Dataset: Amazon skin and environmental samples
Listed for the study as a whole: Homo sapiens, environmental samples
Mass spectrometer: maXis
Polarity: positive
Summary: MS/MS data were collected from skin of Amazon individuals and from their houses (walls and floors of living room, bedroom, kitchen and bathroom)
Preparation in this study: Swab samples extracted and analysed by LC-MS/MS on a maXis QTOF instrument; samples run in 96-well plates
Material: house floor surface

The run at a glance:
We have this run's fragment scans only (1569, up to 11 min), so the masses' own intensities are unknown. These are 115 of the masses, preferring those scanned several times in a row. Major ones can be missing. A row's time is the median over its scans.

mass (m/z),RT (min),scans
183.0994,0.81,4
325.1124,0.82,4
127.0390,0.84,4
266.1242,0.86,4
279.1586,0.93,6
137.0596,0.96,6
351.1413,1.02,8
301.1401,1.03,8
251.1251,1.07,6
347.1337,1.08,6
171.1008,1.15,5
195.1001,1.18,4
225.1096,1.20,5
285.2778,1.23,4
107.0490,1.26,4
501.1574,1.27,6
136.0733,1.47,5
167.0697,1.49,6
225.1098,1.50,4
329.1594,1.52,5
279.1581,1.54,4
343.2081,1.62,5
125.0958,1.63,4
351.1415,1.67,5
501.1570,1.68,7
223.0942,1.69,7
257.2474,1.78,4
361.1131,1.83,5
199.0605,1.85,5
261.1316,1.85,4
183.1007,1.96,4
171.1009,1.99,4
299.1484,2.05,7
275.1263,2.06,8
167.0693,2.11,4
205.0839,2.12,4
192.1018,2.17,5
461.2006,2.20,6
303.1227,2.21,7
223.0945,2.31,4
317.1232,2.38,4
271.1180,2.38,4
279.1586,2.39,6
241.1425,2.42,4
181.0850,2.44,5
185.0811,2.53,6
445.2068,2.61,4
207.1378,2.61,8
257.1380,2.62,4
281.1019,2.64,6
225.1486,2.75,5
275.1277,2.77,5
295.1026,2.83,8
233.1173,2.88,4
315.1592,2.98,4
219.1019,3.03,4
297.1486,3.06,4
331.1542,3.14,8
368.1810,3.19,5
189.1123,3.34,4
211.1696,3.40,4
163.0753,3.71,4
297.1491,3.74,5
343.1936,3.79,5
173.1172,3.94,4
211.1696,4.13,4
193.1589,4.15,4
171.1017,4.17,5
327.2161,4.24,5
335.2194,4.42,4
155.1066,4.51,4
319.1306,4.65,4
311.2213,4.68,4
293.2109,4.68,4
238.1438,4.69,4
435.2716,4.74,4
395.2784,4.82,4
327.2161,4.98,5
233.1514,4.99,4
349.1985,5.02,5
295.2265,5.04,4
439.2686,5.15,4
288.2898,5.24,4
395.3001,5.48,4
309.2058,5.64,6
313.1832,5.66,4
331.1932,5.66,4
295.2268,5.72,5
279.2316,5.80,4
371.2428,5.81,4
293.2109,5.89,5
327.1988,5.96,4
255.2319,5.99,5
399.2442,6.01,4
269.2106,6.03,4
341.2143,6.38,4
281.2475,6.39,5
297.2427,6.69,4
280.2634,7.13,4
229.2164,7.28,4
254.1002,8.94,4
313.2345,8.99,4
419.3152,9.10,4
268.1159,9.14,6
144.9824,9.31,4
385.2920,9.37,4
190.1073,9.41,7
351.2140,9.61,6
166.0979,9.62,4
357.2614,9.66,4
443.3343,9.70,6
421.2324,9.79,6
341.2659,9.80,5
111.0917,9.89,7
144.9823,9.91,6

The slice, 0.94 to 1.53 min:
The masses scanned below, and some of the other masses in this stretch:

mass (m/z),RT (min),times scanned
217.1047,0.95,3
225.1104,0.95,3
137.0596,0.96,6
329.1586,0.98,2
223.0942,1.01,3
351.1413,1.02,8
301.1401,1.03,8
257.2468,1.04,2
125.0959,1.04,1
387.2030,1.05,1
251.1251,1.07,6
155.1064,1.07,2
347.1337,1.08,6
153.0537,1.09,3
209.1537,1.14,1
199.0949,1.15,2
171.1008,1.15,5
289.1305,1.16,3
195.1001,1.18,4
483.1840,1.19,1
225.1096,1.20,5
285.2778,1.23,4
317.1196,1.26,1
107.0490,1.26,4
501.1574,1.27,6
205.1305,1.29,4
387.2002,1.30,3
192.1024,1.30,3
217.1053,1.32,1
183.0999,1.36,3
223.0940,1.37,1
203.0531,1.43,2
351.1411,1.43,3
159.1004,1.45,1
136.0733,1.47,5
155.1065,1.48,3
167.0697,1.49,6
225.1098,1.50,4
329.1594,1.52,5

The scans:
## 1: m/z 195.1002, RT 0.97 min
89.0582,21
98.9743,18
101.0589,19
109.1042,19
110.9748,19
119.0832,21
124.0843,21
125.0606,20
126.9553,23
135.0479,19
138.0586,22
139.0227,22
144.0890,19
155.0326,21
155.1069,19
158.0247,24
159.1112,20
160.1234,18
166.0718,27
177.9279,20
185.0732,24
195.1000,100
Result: Best ion formula, uncertain: C9H16NaO3+. This ion alone may not settle the call. Some main peaks are unassigned, so the spectrum may be mixed.

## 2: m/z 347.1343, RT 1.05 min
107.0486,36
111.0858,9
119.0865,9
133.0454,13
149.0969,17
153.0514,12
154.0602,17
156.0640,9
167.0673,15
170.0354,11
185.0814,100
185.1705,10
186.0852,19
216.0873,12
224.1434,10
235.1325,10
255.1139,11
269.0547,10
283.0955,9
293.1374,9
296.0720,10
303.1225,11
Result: Ion C15H23O9+, likely [M+H]+ of C15H22O9; structure open. This scan alone may not settle the call. Confidence 0.77.
Annotated peaks:
m/z 107.0486 C7H7O+
m/z 119.0865 C9H11+
m/z 149.0969 C10H13O+ loss of C5H10O8
m/z 170.0354 C11H6O2+•
m/z 185.0814 C9H13O4+ loss of C6H10O5
m/z 235.1325 C14H19O3+ loss of CH4O6

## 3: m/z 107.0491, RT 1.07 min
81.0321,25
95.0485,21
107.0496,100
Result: Best ion formula, uncertain: C7H7O+. Possibly formed in the source.

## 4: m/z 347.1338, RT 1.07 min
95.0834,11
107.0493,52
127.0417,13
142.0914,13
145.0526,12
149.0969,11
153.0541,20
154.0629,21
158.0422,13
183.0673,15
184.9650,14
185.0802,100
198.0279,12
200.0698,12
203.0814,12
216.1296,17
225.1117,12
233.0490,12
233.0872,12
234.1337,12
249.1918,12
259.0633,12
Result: Best ion formula, uncertain: C15H23O9+. This scan alone may not settle the call.

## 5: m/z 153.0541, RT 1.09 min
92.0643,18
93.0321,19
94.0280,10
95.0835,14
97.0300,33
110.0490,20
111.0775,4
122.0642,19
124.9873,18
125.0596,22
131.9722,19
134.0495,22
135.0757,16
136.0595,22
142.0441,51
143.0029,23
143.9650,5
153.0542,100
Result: Precursor loses CO to 125.0596, HNCO to 110.0490, C2H4O2 to 93.0321.

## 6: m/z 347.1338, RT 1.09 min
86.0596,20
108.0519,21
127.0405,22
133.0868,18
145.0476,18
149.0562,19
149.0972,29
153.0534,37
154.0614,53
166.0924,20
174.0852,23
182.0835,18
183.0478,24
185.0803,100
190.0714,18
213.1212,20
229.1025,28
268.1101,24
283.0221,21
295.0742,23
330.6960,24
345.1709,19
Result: Best ion formula, uncertain: C15H23O9+. This scan alone may not settle the call. Some main peaks are unassigned, so the spectrum may be mixed.

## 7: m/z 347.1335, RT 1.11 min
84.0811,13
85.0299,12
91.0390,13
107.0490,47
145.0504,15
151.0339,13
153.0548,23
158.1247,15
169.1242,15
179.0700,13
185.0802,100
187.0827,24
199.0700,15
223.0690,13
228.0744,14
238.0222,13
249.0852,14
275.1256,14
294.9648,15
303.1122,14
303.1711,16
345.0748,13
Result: Precursor loses C6H10O5 to 185.0802. Small ions: 91.0390 C3H7O3+, 84.0811 C5H10N+.

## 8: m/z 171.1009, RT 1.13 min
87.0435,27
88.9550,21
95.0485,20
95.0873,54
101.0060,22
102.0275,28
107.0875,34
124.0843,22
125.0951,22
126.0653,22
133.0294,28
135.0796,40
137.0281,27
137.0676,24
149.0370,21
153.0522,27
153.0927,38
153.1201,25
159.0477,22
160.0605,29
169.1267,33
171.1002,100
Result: Best ion formula, uncertain: C9H15O3+. Some main peaks are unassigned, so the spectrum may be mixed.

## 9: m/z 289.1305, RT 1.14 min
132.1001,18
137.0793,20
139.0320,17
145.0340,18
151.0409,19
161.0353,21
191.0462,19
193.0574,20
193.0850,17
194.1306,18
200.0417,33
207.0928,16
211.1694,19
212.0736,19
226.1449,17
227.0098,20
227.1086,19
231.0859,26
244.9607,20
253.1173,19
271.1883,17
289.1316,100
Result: Best ion formula, uncertain: C14H17N4O3+. This scan alone may not settle the call.

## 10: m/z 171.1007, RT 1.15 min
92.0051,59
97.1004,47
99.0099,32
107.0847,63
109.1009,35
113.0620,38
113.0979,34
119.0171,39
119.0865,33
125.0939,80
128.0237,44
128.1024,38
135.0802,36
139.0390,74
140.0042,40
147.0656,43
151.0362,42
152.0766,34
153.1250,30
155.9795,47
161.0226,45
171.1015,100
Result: The ion is C9H15O3+. This scan alone may not settle the call. Some main peaks are unassigned, so the spectrum may be mixed.

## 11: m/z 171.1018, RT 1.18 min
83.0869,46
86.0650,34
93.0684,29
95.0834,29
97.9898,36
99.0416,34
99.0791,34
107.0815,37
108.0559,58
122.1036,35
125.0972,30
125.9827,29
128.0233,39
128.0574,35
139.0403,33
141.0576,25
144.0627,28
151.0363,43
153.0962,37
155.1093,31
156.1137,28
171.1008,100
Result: Ion C9H15O3+, likely [M+H]+ of C9H14O3; structure open. Some main peaks are unassigned, so the spectrum may be mixed.

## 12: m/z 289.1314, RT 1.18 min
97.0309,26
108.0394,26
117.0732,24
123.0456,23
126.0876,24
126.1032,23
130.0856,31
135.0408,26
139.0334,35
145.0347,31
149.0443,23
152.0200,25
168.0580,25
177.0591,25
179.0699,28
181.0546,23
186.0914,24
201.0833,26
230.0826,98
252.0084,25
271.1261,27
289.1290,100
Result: Best ion formula, uncertain: C14H17N4O3+. This scan alone may not settle the call.

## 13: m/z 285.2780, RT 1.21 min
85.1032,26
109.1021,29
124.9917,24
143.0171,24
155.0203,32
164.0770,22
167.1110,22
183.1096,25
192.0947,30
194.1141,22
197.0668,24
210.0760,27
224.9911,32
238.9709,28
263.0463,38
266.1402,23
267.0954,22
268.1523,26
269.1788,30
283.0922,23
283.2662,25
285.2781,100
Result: Best ion formula, uncertain: C18H37O2+. This scan alone may not settle the call. Some main peaks are unassigned, so the spectrum may be mixed.

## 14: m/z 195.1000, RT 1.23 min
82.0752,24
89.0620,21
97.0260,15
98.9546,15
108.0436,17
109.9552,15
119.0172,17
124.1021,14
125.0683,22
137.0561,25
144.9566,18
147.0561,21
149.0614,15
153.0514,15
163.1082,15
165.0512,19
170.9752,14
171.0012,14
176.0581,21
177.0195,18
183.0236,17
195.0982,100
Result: Best ion formula, uncertain: C9H16NaO3+. This ion alone may not settle the call.

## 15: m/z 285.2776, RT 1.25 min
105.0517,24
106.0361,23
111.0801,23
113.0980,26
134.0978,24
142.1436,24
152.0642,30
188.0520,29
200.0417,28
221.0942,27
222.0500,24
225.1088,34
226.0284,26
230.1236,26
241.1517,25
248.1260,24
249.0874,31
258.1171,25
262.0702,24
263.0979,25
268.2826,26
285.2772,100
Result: Best ion formula, uncertain: C18H37O2+. This scan alone may not settle the call. Some main peaks are unassigned, so the spectrum may be mixed.

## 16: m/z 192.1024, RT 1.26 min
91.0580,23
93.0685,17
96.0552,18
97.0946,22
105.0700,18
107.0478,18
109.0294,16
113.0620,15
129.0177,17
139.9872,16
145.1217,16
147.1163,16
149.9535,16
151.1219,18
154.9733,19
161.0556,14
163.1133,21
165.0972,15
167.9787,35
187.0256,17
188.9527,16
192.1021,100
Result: Best ion formula, uncertain: C11H14NO2+. Some main peaks are unassigned, so the spectrum may be mixed.

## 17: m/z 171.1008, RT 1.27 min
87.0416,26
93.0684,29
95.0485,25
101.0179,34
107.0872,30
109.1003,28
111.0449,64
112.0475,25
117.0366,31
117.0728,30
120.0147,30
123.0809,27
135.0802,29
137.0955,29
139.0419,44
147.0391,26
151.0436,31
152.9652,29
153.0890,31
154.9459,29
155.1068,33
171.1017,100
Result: The ion is C9H15O3+. This scan alone may not settle the call. Some main peaks are unassigned, so the spectrum may be mixed.

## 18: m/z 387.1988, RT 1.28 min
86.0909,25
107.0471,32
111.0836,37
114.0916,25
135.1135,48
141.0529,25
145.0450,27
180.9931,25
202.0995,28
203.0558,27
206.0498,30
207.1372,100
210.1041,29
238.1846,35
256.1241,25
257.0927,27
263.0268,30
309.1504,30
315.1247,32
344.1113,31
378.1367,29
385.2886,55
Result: Precursor loses C6H6 to 309.1504. Small ions: 114.0916 C6H12NO+.

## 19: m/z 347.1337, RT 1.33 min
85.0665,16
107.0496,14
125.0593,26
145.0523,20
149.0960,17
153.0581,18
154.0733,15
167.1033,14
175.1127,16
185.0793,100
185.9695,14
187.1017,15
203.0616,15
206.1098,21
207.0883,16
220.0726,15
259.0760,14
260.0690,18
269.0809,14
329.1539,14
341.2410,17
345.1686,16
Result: Ion C15H23O9+, likely [M+H]+ of C15H22O9; structure open. Some main peaks are unassigned, so the spectrum may be mixed.

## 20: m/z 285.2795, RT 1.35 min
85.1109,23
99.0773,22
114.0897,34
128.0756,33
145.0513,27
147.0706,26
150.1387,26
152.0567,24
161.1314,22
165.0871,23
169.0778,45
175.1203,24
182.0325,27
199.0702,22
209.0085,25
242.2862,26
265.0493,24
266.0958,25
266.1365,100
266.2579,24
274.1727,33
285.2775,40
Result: Best ion formula, uncertain: C18H37O2+. Some main peaks are unassigned, so the spectrum may be mixed.

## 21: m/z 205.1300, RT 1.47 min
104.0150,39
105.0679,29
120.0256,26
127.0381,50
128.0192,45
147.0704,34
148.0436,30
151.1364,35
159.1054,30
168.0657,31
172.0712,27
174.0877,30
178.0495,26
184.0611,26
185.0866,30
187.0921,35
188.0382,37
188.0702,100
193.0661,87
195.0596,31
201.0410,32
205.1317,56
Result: Precursor loses CH5N to 174.0877.

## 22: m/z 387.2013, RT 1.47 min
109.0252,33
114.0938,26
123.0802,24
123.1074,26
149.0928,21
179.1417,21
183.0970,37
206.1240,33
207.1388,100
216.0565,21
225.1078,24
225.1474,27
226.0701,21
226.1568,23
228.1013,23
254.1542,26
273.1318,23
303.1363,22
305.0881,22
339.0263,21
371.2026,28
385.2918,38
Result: Best ion formula, uncertain: C19H31O8+. Some main peaks are unassigned, so the spectrum may be mixed.

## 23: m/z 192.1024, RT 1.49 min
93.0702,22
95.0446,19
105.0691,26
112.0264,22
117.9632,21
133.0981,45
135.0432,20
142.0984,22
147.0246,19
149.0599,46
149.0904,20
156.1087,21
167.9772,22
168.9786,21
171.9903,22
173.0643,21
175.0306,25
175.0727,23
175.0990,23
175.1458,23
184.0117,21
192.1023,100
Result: The ion is C11H14NO2+. Some main peaks are unassigned, so the spectrum may be mixed.

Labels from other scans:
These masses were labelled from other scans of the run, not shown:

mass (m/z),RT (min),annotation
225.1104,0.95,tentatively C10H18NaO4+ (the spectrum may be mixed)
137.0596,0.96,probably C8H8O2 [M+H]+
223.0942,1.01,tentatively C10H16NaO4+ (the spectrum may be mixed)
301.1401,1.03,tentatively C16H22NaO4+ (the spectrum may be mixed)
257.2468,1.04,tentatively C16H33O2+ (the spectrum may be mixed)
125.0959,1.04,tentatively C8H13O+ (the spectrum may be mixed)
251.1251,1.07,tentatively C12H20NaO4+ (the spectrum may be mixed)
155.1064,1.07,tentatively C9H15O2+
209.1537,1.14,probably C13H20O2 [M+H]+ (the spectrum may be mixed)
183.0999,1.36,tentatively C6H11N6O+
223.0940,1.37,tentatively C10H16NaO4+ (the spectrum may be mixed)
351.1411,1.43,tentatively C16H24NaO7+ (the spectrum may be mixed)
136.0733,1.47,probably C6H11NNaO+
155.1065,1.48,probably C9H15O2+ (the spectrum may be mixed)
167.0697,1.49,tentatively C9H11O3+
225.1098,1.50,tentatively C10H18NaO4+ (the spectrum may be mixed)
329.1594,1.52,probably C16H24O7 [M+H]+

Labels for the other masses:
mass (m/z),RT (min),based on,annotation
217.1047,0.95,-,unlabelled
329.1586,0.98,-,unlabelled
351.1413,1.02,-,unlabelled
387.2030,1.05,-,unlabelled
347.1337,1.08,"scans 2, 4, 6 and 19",probably C15H22O9 [M+H]+
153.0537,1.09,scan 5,unlabelled
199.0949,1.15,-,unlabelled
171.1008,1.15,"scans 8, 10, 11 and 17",probably C9H14O3 [M+H]+ (the spectrum may be mixed)
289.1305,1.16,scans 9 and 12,tentatively C14H17N4O3+
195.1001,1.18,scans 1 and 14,tentatively C9H16NaO3+ (the spectrum may be mixed)
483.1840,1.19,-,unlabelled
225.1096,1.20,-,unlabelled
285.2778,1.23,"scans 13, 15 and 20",tentatively C18H37O2+ (the spectrum may be mixed)
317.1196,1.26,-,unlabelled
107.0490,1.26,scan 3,tentatively C7H7O+
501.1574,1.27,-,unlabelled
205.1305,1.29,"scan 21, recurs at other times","unlabelled (perhaps background, or a peak's tail)"
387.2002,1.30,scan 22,tentatively C19H31O8+ (the spectrum may be mixed)
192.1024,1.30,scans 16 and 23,tentatively C11H14NO2+ (the spectrum may be mixed)
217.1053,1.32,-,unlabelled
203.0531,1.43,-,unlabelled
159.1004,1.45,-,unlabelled